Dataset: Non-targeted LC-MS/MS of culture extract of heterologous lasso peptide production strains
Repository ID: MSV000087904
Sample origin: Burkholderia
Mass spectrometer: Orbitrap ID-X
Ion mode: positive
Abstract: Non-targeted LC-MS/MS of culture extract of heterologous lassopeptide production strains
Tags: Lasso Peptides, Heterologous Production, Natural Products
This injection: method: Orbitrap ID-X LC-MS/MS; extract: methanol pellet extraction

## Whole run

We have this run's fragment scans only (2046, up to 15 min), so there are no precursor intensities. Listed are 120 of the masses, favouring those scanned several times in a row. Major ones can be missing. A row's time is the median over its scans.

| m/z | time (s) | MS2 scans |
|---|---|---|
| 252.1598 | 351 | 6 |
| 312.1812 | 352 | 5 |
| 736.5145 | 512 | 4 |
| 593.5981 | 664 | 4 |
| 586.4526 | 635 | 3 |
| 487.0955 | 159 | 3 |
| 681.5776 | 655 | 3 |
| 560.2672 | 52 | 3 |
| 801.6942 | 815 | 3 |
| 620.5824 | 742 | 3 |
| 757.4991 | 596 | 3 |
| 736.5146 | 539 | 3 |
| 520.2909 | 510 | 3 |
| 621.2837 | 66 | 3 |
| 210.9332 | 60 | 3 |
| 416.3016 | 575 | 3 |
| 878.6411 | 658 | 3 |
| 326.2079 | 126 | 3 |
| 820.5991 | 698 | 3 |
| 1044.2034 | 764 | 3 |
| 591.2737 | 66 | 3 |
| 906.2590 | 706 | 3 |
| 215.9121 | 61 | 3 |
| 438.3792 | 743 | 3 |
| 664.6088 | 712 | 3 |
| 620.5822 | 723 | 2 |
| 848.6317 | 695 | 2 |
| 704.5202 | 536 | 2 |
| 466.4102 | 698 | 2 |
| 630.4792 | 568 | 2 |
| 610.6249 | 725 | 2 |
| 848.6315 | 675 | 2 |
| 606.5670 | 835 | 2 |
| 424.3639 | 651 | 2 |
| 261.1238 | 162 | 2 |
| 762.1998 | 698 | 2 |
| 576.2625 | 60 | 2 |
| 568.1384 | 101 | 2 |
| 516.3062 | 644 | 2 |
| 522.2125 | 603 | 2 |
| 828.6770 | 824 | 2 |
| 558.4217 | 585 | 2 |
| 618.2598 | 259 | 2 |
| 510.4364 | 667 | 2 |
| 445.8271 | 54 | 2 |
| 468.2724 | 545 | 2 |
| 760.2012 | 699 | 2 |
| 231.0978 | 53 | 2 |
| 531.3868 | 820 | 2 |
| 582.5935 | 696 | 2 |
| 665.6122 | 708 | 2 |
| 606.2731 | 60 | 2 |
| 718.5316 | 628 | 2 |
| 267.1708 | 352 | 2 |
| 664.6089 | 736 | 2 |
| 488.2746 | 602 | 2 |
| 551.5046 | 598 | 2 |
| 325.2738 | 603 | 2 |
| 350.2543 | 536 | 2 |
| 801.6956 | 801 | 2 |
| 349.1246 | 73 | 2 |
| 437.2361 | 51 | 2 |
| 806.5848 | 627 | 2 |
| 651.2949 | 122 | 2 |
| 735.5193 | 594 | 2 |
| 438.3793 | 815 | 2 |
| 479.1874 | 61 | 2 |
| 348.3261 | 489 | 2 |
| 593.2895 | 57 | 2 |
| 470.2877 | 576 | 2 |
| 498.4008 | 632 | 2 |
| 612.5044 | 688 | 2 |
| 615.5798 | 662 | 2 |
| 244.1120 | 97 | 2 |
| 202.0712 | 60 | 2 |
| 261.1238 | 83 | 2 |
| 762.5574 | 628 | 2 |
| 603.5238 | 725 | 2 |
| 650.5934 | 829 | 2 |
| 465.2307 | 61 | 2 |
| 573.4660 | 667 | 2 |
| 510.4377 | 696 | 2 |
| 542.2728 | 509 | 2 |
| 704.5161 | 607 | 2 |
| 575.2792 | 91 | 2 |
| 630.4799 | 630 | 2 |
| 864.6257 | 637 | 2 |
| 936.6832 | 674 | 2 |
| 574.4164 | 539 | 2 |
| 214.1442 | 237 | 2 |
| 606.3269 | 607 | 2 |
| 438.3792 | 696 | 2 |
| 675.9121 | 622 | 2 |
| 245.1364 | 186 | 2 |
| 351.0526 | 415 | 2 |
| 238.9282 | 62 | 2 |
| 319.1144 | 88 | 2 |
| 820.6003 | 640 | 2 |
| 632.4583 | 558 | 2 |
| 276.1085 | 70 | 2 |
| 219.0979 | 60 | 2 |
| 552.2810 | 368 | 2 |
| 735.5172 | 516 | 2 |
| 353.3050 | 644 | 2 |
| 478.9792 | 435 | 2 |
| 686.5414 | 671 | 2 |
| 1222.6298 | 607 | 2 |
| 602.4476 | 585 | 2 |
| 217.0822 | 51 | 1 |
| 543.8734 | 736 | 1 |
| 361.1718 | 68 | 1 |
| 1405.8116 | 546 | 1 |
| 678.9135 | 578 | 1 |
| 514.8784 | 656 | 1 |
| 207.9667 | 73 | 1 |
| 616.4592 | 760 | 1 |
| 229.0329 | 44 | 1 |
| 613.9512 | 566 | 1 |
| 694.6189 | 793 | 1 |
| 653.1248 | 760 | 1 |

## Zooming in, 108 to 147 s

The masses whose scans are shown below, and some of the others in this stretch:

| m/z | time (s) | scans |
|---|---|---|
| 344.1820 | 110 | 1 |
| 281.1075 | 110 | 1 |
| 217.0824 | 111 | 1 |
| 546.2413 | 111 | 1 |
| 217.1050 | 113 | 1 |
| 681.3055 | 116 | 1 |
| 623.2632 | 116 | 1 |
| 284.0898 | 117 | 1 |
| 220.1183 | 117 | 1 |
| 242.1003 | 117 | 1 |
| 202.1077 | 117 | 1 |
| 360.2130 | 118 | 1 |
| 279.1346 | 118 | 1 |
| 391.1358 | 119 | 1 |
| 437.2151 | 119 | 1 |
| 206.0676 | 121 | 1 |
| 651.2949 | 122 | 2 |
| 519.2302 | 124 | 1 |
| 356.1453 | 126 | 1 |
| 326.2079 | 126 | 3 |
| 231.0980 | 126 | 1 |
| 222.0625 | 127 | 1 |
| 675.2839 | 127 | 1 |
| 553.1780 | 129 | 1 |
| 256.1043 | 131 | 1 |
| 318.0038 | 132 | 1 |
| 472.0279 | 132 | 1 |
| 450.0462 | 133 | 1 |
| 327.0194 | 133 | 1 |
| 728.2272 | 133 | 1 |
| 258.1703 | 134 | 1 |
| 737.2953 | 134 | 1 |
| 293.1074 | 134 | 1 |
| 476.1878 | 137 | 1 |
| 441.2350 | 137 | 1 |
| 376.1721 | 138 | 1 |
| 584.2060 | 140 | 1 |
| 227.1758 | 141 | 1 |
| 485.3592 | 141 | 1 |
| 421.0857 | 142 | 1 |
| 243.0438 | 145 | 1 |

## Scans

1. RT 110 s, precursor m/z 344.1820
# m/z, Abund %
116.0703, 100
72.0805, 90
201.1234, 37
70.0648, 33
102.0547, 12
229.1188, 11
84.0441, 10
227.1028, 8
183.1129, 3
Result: C15H26N3O6+; most likely C15H25N3O6 as [M+H]+. No structure assigned. Estimated probability 1.00. Class: Carboxylic acids and derivatives.
Structure candidates for C15H25N3O6 [M+H]+, most likely first:
38% Val-Glu-Pro, CC(C)C(N)C(=O)NC(CCC(=O)O)C(=O)N1CCCC1C(=O)O
11% Glu-Val-Pro, CC(C)C(NC(=O)C(N)CCC(=O)O)C(=O)N1CCCC1C(=O)O
51% other
Annotated peaks:
m/z 70.0648 C4H8N+
m/z 72.0805 C4H10N+
m/z 84.0441 C4H6NO+
m/z 102.0547 C4H8NO2+
m/z 116.0703 C5H10NO2+
m/z 201.1234 C9H17N2O3+ (loss of C6H9NO3)
m/z 227.1028 C10H15N2O4+ (loss of C5H11NO2)
m/z 229.1188 C10H17N2O4+ (loss of C5H9NO2)

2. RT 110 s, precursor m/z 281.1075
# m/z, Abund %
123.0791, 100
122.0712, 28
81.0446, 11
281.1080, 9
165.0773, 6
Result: [M+H]+ of C12H16N4O2S; best candidate, uncertain: Cc1ncc(Cn2c(C)c(CCO)sc2=O)c(N)n1. Estimated probability 0.66.
Structure candidates for C12H16N4O2S [M+H]+, most likely first:
66% Cc1ncc(Cn2c(C)c(CCO)sc2=O)c(N)n1
34% other
Annotated peaks:
m/z 81.0446 C4H5N2+
m/z 122.0712 C6H8N3+ (loss of C6H9NO2S)
m/z 123.0791 C6H9N3+•
m/z 165.0773 C7H9N4O+ (loss of C5H8OS)
m/z 281.1080 C12H17N4O2S+ precursor

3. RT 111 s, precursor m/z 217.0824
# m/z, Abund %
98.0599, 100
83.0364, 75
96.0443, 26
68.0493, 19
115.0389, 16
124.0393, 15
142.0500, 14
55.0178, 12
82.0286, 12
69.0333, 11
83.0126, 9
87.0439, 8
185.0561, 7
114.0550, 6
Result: C8H13N2O5+; most likely C8H12N2O5 as [M+H]+. No structure assigned. Estimated probability 0.92.
Annotated peaks:
m/z 55.0178 C3H3O+ (loss of C5H10N2O4)
m/z 68.0493 C4H6N+ (loss of C4H7NO5)
m/z 69.0333 C4H5O+ (loss of C4H8N2O4)
m/z 82.0286 C4H4NO+ (loss of C4H9NO4)
m/z 83.0126 C4H3O2+ (loss of C4H10N2O3)
m/z 87.0439 C4H7O2+ (loss of C4H6N2O3)
m/z 96.0443 C5H6NO+ (loss of C3H7NO4)
m/z 98.0599 C5H8NO+ (loss of C3H5NO4)
m/z 114.0550 C5H8NO2+ (loss of C3H5NO3)
m/z 115.0389 C5H7O3+ (loss of C3H6N2O2)
m/z 124.0393 C6H6NO2+ (loss of C2H7NO3)
m/z 142.0500 C6H8NO3+ (loss of C2H5NO2)
m/z 185.0561 C7H9N2O4+ (loss of CH4O)

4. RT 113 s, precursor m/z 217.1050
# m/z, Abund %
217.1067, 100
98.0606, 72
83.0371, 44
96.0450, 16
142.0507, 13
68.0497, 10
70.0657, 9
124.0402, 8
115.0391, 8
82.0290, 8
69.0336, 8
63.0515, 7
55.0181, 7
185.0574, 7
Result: Low-mass fragments fit 98.0606 C5H8NO+, 96.0450 C5H6NO+, 82.0290 C4H4NO+, 70.0657 C4H8N+, 68.0497 C4H6N+.

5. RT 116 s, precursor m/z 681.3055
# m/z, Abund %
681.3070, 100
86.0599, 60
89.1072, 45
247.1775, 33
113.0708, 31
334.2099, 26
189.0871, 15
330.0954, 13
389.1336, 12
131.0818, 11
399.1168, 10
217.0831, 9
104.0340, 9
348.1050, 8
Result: Low-mass fragments fit 131.0818 C5H11N2O2+, 113.0708 C5H9N2O+, 104.0340 C3H6NO3+, 89.1072 C4H13N2+, 86.0599 C4H8NO+.

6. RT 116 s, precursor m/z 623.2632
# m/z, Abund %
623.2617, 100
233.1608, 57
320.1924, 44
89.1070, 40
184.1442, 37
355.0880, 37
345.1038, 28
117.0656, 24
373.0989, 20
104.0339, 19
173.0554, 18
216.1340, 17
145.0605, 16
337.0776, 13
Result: Low-mass fragments fit 173.0554 C6H9N2O4+, 145.0605 C5H9N2O3+, 117.0656 C4H9N2O2+, 104.0339 C3H6NO3+, 89.1070 C4H13N2+. Formula candidates: C22H39N8O13+ 0.22.

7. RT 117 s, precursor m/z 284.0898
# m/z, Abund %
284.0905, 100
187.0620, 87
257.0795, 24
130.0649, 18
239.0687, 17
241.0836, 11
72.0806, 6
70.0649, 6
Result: Neutral losses: HCN to 257.0795, HNCO to 241.0836, CH3NO to 239.0687. Low-mass fragments fit 130.0649 C9H8N+, 72.0806 C4H10N+, 70.0649 C4H8N+. Formula candidates: C14H15NNaO4+ 0.14.

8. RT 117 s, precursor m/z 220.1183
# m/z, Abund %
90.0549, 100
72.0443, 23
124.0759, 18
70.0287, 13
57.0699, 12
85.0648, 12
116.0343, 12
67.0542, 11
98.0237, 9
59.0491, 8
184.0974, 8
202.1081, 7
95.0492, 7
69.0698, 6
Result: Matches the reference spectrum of pantothenic acid. Formula C9H17NO5, ion [M+H]+, structure CC(C)(CO)C(O)C(=O)NCCC(=O)O. No standard was run, so an isomer is possible. (Organooxygen compounds).
Annotated peaks:
m/z 57.0699 C4H9+ (loss of C5H9NO5)
m/z 59.0491 C3H7O+ (loss of C6H11NO4)
m/z 67.0542 C5H7+ (loss of C4H11NO5)
m/z 69.0698 C5H9+ (loss of C4H9NO5)
m/z 70.0287 C3H4NO+ (loss of C6H14O4)
m/z 72.0443 C3H6NO+ (loss of C6H12O4)
m/z 85.0648 C5H9O+ (loss of C4H9NO4)
m/z 90.0549 C3H8NO2+ (loss of C6H10O3)
m/z 95.0492 C6H7O+
m/z 98.0237 C4H4NO2+
m/z 116.0343 C4H6NO3+ (loss of C5H12O2)
m/z 124.0759 C7H10NO+
m/z 184.0974 C9H14NO3+ (loss of 2 H2O)
m/z 202.1081 C9H16NO4+ (loss of H2O)

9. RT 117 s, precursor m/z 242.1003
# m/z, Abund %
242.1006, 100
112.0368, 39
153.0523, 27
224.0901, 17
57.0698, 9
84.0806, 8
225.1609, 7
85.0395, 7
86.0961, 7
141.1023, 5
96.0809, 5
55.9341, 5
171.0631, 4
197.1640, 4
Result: Appears at about the same time as scan 8, and together they fit one molecule, C9H17NO5, as [M+H]+ there and [M+Na]+ here. Likely pantothenic acid, CC(C)(CO)C(O)C(=O)NCCC(=O)O (C9H17NO5, [M+Na]+). Estimated probability 0.75. Class: Organooxygen compounds.
Structure candidates for C9H17NO5 [M+Na]+, most likely first:
75% pantothenic acid, CC(C)(CO)C(O)C(=O)NCCC(=O)O
6% 3-[(2,4-dihydroxy-4-methylpentanoyl)amino]propanoic acid, CC(C)(O)CC(O)C(=O)NCCC(=O)O
5% CC(C)(CO)C(O)C(=O)OCCC(N)=O
14% other
Annotated peaks:
m/z 57.0698 C4H9+ (loss of C5H8NNaO5)
m/z 84.0806 C5H10N+ (loss of C4H7NaO5)
m/z 86.0961 C5H12N+ (loss of C4H5NaO5)
m/z 96.0809 C6H10N+ (loss of C3H7NaO5)
m/z 112.0368 C3H7NNaO2+ (loss of C6H10O3)
m/z 153.0523 C6H10NaO3+ (loss of C3H7NO2)
m/z 171.0631 C6H12NaO4+ (loss of C3H5NO)
m/z 224.0901 C9H15NNaO4+ (loss of H2O)
m/z 242.1006 C9H17NNaO5+ precursor

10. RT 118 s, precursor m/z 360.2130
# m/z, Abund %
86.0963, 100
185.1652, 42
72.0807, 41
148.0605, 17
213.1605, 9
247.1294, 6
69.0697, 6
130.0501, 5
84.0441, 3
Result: C16H30N3O6+; most likely C16H29N3O6 as [M+H]+. No structure assigned. Estimated probability 1.00. Class: Polypeptides.
Structure candidates for C16H29N3O6 [M+H]+, most likely first:
48% Ile-Val-Glu, CCC(C)C(N)C(=O)NC(C(=O)NC(CCC(=O)O)C(=O)O)C(C)C
6% Leu-Val-Glu, CC(C)CC(N)C(=O)NC(C(=O)NC(CCC(=O)O)C(=O)O)C(C)C
4% Val-Ile-Glu, CCC(C)C(NC(=O)C(N)C(C)C)C(=O)NC(CCC(=O)O)C(=O)O
42% other
Annotated peaks:
m/z 69.0697 C5H9+
m/z 72.0807 C4H10N+
m/z 86.0963 C5H12N+
m/z 130.0501 C5H8NO3+
m/z 148.0605 C5H10NO4+
m/z 185.1652 C10H21N2O+ (loss of C6H9NO5)
m/z 213.1605 C11H21N2O2+ (loss of C5H9NO4)
m/z 247.1294 C10H19N2O5+ (loss of C6H11NO)

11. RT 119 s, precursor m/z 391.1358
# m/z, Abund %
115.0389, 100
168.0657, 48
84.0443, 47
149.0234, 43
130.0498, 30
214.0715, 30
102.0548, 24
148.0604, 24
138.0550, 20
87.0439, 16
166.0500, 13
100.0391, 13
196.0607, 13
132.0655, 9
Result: Formula candidates: C15H23N2O10+ 0.63; C16H27N2O5S2+ 0.12. Top candidate: [M+H]+ of C15H22N2O10. If C15H23N2O10+: assigned product ions: 214.0715 C9H12NO5+, 196.0607 C9H10NO4+, 168.0657 C8H10NO3+, 166.0500 C8H8NO3+, 149.0234 C8H5O3+, 148.0604 C5H10NO4+, 138.0550 C7H8NO2+, 132.0655 C5H10NO3+, 130.0498 C5H8NO3+, 115.0389 C5H7O3+, 102.0548 C4H8NO2+, 100.0391 C4H6NO2+, 87.0439 C4H7O2+, 84.0443 C4H6NO+.

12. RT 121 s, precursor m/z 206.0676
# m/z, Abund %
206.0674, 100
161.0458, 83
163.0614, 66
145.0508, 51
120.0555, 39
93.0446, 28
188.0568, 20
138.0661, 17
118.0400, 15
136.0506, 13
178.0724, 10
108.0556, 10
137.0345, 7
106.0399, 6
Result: C8H8N5O2+; most likely C8H7N5O2 as [M+H]+. No structure assigned. Estimated probability 0.91. Class: Pteridines and derivatives.
Structure candidates for C8H7N5O2 [M+H]+, most likely first:
28% 6-acetyl-2-amino-3H-pteridin-4-one, CC(=O)c1cnc2nc(N)[nH]c(=O)c2n1
11% 7-acetyl-2-amino-3H-pteridin-4-one, CC(=O)c1cnc2c(=O)[nH]c(N)nc2n1
11% fpreQ1, NC1=NC(=O)C2=C(CNC=O)C=NC2=N1
50% other
Annotated peaks:
m/z 93.0446 C5H5N2+ (loss of C3H3N3O2)
m/z 106.0399 C5H4N3+ (loss of C3H4N2O2)
m/z 108.0556 C5H6N3+ (loss of C3H2N2O2)
m/z 118.0400 C6H4N3+ (loss of C2H4N2O2)
m/z 120.0555 C6H6N3+ (loss of C2H2N2O2)
m/z 136.0506 C6H6N3O+ (loss of C2H2N2O)
m/z 137.0345 C6H5N2O2+ (loss of C2H3N3)
m/z 138.0661 C6H8N3O+ (loss of C2N2O)
m/z 145.0508 C7H5N4+ (loss of CH3NO2)
m/z 161.0458 C7H5N4O+ (loss of CH3NO)
m/z 163.0614 C7H7N4O+ (loss of HNCO)
m/z 178.0724 C7H8N5O+ (loss of CO)
m/z 188.0568 C8H6N5O+ (loss of H2O)
m/z 206.0674 C8H8N5O2+ precursor

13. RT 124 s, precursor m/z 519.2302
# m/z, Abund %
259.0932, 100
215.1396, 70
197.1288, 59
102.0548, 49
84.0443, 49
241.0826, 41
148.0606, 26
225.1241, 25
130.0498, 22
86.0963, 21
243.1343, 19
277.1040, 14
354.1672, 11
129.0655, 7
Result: C21H35N4O11+; most likely C21H34N4O11 as [M+H]+. No structure assigned. Estimated probability 0.99. Class: Polypeptides.
Structure candidates for C21H34N4O11 [M+H]+, most likely first:
15% CC(C)CC(NC(=O)C(N)CCC(=O)O)C(=O)NC(CCC(=O)O)C(=O)NC(CCC(=O)O)C(=O)O (in silico)
85% other
Annotated peaks:
m/z 84.0443 C4H6NO+
m/z 86.0963 C5H12N+
m/z 102.0548 C4H8NO2+
m/z 129.0655 C5H9N2O2+
m/z 130.0498 C5H8NO3+
m/z 148.0606 C5H10NO4+
m/z 197.1288 C10H17N2O2+
m/z 215.1396 C10H19N2O3+
m/z 225.1241 C11H17N2O3+
m/z 241.0826 C10H13N2O5+
m/z 243.1343 C11H19N2O4+
m/z 259.0932 C10H15N2O6+
m/z 277.1040 C10H17N2O7+

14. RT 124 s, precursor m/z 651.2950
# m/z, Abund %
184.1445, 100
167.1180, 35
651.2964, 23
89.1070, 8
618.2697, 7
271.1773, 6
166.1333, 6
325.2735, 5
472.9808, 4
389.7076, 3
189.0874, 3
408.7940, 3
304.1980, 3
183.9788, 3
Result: Tentative composition C24H43N8O13+. A better scan would help confirm this. Estimated probability 0.56.
Annotated peaks:
m/z 89.1070 C4H13N2+
m/z 166.1333 C9H16N3+
m/z 167.1180 C9H15N2O+
m/z 184.1445 C9H18N3O+
m/z 651.2964 C24H43N8O13+ precursor

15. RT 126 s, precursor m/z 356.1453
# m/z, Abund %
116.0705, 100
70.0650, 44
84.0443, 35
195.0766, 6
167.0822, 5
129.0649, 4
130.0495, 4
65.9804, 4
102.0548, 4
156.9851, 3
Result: C15H22N3O7+; most likely C15H21N3O7 as [M+H]+. No structure assigned. Estimated probability 0.72.
Structure candidates, most likely first:
18% Glu-Glu-Pro, NC(CCC(=O)O)C(=O)NC(CCC(=O)O)C(=O)N1CCCC1C(=O)O as [M+H-H2O]+
13% O=C(O)CCC(NC(=O)C1CCC(=O)N1)C(=O)N1CCCC1C(=O)O as [M+H]+ (in silico)
69% other
Annotated peaks:
m/z 70.0650 C4H8N+
m/z 84.0443 C4H6NO+
m/z 116.0705 C5H10NO2+
m/z 129.0649 C5H9N2O2+
m/z 130.0495 C5H8NO3+
m/z 167.0822 C8H11N2O2+ (loss of C7H11NO5)
m/z 195.0766 C9H11N2O3+ (loss of C6H11NO4)

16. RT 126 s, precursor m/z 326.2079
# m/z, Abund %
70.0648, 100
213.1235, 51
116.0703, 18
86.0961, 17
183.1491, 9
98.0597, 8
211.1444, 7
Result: [M+H]+ of C16H27N3O4; a weak lead is Ile-Pro-Pro, CCC(C)C(N)C(=O)N1CCCC1C(=O)N1CCCC1C(=O)O or something close to it. Estimated probability 0.57. Class: Polypeptides.
Annotated peaks:
m/z 70.0648 C4H8N+
m/z 86.0961 C5H12N+
m/z 98.0597 C5H8NO+
m/z 116.0703 C5H10NO2+
m/z 183.1491 C10H19N2O+ (loss of C6H9NO3)
m/z 211.1444 C11H19N2O2+ (loss of C5H9NO2)
m/z 213.1235 C10H17N2O3+ (loss of C6H11NO)

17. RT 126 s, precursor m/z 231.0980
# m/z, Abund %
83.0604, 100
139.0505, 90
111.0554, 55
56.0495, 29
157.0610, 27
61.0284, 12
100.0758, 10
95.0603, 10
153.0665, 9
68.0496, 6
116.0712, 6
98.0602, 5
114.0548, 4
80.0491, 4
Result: Tentative composition C9H15N2O5+. Estimated probability 0.90.
Annotated peaks:
m/z 56.0495 C3H6N+ (loss of C6H9NO5)
m/z 61.0284 C2H5O2+ (loss of C7H10N2O3)
m/z 68.0496 C4H6N+ (loss of C5H9NO5)
m/z 80.0491 C5H6N+ (loss of C4H9NO5)
m/z 83.0604 C4H7N2+ (loss of C5H8O5)
m/z 95.0603 C5H7N2+ (loss of C4H8O5)
m/z 98.0602 C5H8NO+ (loss of C4H7NO4)
m/z 100.0758 C5H10NO+ (loss of C4H5NO4)
m/z 111.0554 C5H7N2O+ (loss of C4H8O4)
m/z 114.0548 C5H8NO2+ (loss of C4H7NO3)
m/z 116.0712 C5H10NO2+ (loss of C4H5NO3)
m/z 139.0505 C6H7N2O2+ (loss of C3H8O3)
m/z 153.0665 C7H9N2O2+ (loss of C2H6O3)
m/z 157.0610 C6H9N2O3+ (loss of C3H6O2)

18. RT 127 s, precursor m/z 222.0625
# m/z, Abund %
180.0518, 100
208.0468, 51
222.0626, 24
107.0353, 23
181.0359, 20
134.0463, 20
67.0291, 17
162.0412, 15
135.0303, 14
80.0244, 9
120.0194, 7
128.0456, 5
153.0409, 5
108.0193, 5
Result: [M+H]+ of C8H7N5O3; a weak lead is COC(=O)c1cnc2nc(N)[nH]c(=O)c2n1 or something close to it. Estimated probability 0.51. Class: Pteridines and derivatives.
Structure candidates for C8H7N5O3 [M+H]+, most likely first:
33% COC(=O)c1cnc2nc(N)[nH]c(=O)c2n1
67% other
Annotated peaks:
m/z 67.0291 C3H3N2+ (loss of C5H5N3O3)
m/z 80.0244 C3H2N3+ (loss of C5H6N2O3)
m/z 107.0353 C4H3N4+ (loss of C4H5NO3)
m/z 108.0193 C4H2N3O+ (loss of C4H6N2O2)
m/z 128.0456 C4H6N3O2+ (loss of C4H2N2O)
m/z 134.0463 C5H4N5+ (loss of C3H4O3)
m/z 135.0303 C5H3N4O+ (loss of C3H5NO2)
m/z 153.0409 C5H5N4O2+ (loss of C3H3NO)
m/z 162.0412 C6H4N5O+ (loss of C2H4O2)
m/z 180.0518 C6H6N5O2+ (loss of C2H2O)
m/z 181.0359 C6H5N4O3+ (loss of C2H3N)
m/z 208.0468 C7H6N5O3+ (loss of CH2)
m/z 222.0626 C8H8N5O3+ precursor

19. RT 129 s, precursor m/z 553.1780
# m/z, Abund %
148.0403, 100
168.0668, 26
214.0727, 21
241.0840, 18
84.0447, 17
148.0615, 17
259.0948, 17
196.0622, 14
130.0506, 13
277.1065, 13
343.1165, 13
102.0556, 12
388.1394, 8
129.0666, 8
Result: Low-mass fragments fit 148.0615 C6H6N5+, 130.0506 C5H8NO3+, 102.0556 C4H8NO2+, 84.0447 C4H6NO+.

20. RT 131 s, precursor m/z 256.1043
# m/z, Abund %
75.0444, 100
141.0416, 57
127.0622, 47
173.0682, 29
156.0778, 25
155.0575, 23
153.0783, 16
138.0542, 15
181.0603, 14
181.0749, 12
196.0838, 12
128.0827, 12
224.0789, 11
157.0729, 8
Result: C9H14N5O4+; most likely C9H13N5O4 as [M+H]+. No structure assigned. Estimated probability 0.80.
Annotated peaks:
m/z 75.0444 C3H7O2+ (loss of C6H7N5O2)
m/z 127.0622 C4H7N4O+ (loss of C5H7NO3)
m/z 128.0827 C5H10N3O+ (loss of C4H4N2O3)
m/z 138.0542 C7H8NO2+ (loss of C2H6N4O2)
m/z 155.0575 C7H9NO3+•
m/z 181.0603 C8H9N2O3+ (loss of CH5N3O)

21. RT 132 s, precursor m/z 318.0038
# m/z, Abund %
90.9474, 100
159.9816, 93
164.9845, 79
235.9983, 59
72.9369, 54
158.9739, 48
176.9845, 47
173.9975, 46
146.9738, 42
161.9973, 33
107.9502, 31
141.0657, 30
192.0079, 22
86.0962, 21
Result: Reads as inorganic or metal-containing ion. Estimated probability 0.80.

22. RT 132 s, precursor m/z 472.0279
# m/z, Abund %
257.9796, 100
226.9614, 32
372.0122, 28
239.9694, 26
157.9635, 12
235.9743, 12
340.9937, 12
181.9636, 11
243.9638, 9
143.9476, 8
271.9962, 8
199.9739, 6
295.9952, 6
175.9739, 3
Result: Reads as inorganic or metal-containing ion. Estimated probability 0.80.

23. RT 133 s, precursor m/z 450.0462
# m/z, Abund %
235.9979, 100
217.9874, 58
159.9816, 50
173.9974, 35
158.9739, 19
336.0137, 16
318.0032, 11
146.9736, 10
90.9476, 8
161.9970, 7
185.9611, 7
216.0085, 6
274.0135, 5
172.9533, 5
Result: Reads as inorganic or metal-containing ion. Estimated probability 0.80.

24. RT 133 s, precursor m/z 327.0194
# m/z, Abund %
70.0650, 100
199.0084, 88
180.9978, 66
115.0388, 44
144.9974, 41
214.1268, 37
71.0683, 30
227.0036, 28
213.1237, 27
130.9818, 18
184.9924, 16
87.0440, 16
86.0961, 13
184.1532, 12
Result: Low-mass fragments fit 115.0388 C5H7O3+, 87.0440 C4H7O2+, 86.0961 C5H12N+, 70.0650 C4H8N+.

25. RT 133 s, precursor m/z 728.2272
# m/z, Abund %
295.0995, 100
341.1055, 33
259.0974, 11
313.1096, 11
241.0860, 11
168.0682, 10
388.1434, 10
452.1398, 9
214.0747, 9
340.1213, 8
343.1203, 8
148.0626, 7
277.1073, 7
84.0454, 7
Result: C30H34N9O13+; most likely C30H33N9O13 as [M+H]+. No structure assigned. Estimated probability 0.82. Class: Carboxylic acids and derivatives.
Structure candidates for C30H33N9O13 [M+H]+, most likely first:
15% Nc1nc2ncc(CN(C=O)c3ccc(C(=O)NC(CCC(=O)NC(CCC(=O)NC(CCC(=O)O)C(=O)O)C(=O)O)C(=O)O)cc3)nc2c(=O)[nH]1
85% other
Annotated peaks:
m/z 148.0626 C6H6N5+
m/z 241.0860 C15H13O3+
m/z 295.0995 C7H15N6O7+
m/z 340.1213 C8H18N7O8+

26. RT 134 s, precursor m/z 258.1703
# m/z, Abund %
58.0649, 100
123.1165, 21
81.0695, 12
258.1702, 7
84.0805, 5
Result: Ion formula C13H24NO4+; adduct and structure open. Estimated probability 1.00.
Annotated peaks:
m/z 58.0649 C3H8N+
m/z 81.0695 C6H9+ (loss of C7H15NO4)
m/z 84.0805 C5H10N+ (loss of C8H14O4)
m/z 123.1165 C9H15+ (loss of C4H9NO4)
m/z 258.1702 C13H24NO4+ precursor

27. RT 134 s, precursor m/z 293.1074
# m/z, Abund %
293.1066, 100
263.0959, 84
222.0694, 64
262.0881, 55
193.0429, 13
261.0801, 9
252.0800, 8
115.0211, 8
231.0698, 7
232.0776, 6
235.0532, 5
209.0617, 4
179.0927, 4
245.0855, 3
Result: Neutral losses: CH2O to 263.0959, CH4O to 261.0801. Formula candidates: C13H17N4O2S+ 0.61. Top candidate: [M+H]+ of C13H16N4O2S. If C13H17N4O2S+: assigned product ions: 263.0959 C12H15N4OS+, 261.0801 C12H13N4OS+, 252.0800 C11H14N3O2S+, 235.0532 C11H11N2O2S+, 231.0698 C11H11N4S+, 222.0694 C10H12N3OS+, 193.0429 C9H9N2OS+, 179.0927 C8H11N4O+, 115.0211 C5H7OS+.

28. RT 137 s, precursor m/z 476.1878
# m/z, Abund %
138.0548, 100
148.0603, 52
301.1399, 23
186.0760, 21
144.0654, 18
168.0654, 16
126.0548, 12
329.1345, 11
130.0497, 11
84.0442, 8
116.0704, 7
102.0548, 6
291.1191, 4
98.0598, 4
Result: [M+H]+ of (anNAM)-Ae (C19H29N3O11); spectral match. O1C2COC1C(NC(C)=O)C(OC(C)C(=O)NC(C)C(=O)NC(CCC(=O)O)C(=O)O)C2O. (Organic acids and derivatives > Carboxylic acids and derivatives).
Annotated peaks:
m/z 98.0598 C5H8NO+
m/z 102.0548 C4H8NO2+
m/z 116.0704 C5H10NO2+
m/z 126.0548 C6H8NO2+
m/z 130.0497 C5H8NO3+
m/z 138.0548 C7H8NO2+
m/z 144.0654 C6H10NO3+
m/z 148.0603 C5H10NO4+
m/z 168.0654 C8H10NO3+
m/z 186.0760 C8H12NO4+
m/z 301.1399 C13H21N2O6+ (loss of C6H9NO5)
m/z 329.1345 C14H21N2O7+ (loss of C5H9NO4)

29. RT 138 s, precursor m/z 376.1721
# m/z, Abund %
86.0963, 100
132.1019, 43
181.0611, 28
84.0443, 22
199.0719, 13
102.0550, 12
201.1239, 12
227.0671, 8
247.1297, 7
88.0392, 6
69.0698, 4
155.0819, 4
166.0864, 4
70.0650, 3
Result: [M+H]+ of C15H25N3O8; a weak lead is Glu-Asp-Ile, CCC(C)C(NC(=O)C(CC(=O)O)NC(=O)C(N)CCC(=O)O)C(=O)O or something close to it. Estimated probability 0.52. Class: Polypeptides.
Structure candidates for C15H25N3O8 [M+H]+, most likely first:
28% Glu-Asp-Ile, CCC(C)C(NC(=O)C(CC(=O)O)NC(=O)C(N)CCC(=O)O)C(=O)O
5% Glu-Asp-Leu, CC(C)CC(NC(=O)C(CC(=O)O)NC(=O)C(N)CCC(=O)O)C(=O)O
67% other
Annotated peaks:
m/z 69.0698 C5H9+
m/z 84.0443 C4H6NO+
m/z 86.0963 C5H12N+
m/z 88.0392 C3H6NO2+
m/z 102.0550 C4H8NO2+
m/z 132.1019 C6H14NO2+
m/z 155.0819 C7H11N2O2+
m/z 181.0611 C8H9N2O3+ (loss of C7H17NO5)
m/z 199.0719 C8H11N2O4+ (loss of C7H15NO4)
m/z 201.1239 C9H17N2O3+ (loss of C6H9NO5)
m/z 227.0671 C9H11N2O5+ (loss of C6H15NO3)
m/z 247.1297 C10H19N2O5+ (loss of C5H7NO3)

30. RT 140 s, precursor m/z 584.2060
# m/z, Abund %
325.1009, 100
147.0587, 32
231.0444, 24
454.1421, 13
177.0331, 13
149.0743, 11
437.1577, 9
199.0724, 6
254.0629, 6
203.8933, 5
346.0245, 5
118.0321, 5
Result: C21H38N5O10S2+; most likely C21H37N5O10S2 as [M+H]+. No structure assigned. Estimated probability 0.91. Class: Carboxylic acids and derivatives.
Structure candidates for C21H37N5O10S2 [M+H]+, most likely first:
20% CC(C)(CO)C(O)C(=O)NCCC(=O)NCCSSCC(NC(=O)CCC(N)C(=O)O)C(=O)NCC(=O)O (in silico)
80% other
Annotated peaks:
m/z 118.0321 C4H8NOS+
m/z 147.0587 C5H11N2OS+
m/z 149.0743 C5H13N2OS+
m/z 437.1577 C17H29N2O9S+ (loss of C4H9N3OS)
m/z 454.1421 C15H28N5O7S2+ (loss of C6H10O3)

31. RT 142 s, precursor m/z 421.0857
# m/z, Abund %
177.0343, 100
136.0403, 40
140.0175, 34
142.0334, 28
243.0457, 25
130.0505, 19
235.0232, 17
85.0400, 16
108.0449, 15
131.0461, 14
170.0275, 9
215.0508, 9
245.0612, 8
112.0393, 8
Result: Low-mass fragments fit 130.0505 C5H8NO3+, 112.0393 C5H6NO2+, 108.0449 C6H6NO+, 85.0400 C3H5N2O+.

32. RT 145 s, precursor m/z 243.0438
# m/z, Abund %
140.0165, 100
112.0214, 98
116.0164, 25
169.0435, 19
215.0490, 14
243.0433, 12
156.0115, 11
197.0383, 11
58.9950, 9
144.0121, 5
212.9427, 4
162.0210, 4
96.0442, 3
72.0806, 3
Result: Ion formula C9H11N2O4S+; adduct and structure open. Estimated probability 0.98. Class: Carboxylic acids and derivatives.
Annotated peaks:
m/z 58.9950 C2H3S+ (loss of C7H8N2O4)
m/z 112.0214 C5H6NS+ (loss of C4H5NO4)
m/z 116.0164 C4H6NOS+ (loss of C5H5NO3)
m/z 140.0165 C6H6NOS+ (loss of C3H5NO3)
m/z 144.0121 C5H6NO2S+ (loss of C4H5NO2)
m/z 156.0115 C6H6NO2S+ (loss of C3H5NO2)
m/z 169.0435 C7H9N2OS+ (loss of C2H2O3)
m/z 197.0383 C8H9N2O2S+ (loss of CH2O2)
m/z 215.0490 C8H11N2O3S+ (loss of CO)
m/z 243.0433 C9H11N2O4S+ precursor

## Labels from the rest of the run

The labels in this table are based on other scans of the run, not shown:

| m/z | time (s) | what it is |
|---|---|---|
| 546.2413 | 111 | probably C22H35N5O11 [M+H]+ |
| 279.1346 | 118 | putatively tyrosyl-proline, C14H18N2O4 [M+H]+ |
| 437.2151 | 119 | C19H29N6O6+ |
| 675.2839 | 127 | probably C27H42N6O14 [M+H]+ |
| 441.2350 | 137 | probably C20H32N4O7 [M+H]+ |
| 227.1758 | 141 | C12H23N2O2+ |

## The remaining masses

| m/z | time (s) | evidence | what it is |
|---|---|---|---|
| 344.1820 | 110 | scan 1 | probably C15H25N3O6 [M+H]+ |
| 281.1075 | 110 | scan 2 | tentatively Cc1ncc(Cn2c(C)c(CCO)sc2=O)c(N)n1, C12H16N4O2S [M+H]+ |
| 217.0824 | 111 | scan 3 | probably C8H12N2O5 [M+H]+ |
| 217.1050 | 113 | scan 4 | unlabelled |
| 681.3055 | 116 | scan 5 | unlabelled |
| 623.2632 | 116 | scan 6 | unlabelled |
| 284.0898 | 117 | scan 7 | unlabelled |
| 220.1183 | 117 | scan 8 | putatively pantothenic acid, C9H17NO5 [M+H]+ |
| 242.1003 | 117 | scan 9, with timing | probably [M+Na]+ of the molecule that gives 220.1183 (putatively pantothenic acid) |
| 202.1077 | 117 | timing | probably [M+H-H2O]+ of the molecule that gives 220.1183 (putatively pantothenic acid) |
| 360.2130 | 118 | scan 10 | probably C16H29N3O6 [M+H]+ |
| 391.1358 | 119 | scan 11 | unlabelled |
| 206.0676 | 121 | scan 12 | probably C8H7N5O2 [M+H]+ |
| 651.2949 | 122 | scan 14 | tentatively C24H43N8O13+ |
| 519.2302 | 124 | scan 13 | probably C21H34N4O11 [M+H]+ |
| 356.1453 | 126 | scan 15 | probably C15H21N3O7 [M+H]+ |
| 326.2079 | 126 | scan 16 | tentatively Ile-Pro-Pro or an isomer, C16H27N3O4 [M+H]+ |
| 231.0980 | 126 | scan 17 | tentatively C9H15N2O5+ |
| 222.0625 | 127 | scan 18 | tentatively COC(=O)c1cnc2nc(N)[nH]c(=O)c2n1 or an isomer, C8H7N5O3 [M+H]+ |
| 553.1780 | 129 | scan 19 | unlabelled |
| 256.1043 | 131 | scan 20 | probably C9H13N5O4 [M+H]+ |
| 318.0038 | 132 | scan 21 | probably an inorganic or metal-containing ion |
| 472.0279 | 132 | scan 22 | probably an inorganic or metal-containing ion |
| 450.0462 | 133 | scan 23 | probably an inorganic or metal-containing ion |
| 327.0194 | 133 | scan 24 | unlabelled |
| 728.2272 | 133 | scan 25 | probably C30H33N9O13 [M+H]+ |
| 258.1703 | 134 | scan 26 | C13H24NO4+ |
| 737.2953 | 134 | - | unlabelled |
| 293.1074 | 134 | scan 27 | unlabelled |
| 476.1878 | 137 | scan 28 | putatively (anNAM)-Ae, C19H29N3O11 [M+H]+ |
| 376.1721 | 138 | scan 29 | tentatively Glu-Asp-Ile or an isomer, C15H25N3O8 [M+H]+ |
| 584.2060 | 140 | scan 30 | probably C21H37N5O10S2 [M+H]+ |
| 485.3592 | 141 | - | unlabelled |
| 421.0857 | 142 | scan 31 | unlabelled |
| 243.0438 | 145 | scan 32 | C9H11N2O4S+ |

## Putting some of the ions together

- At 117 s, 3 masses probably come from one molecule, putatively pantothenic acid (C9H17NO5): 220.1183 [M+H]+, 242.1003 [M+Na]+ and 202.1077 [M+H-H2O]+.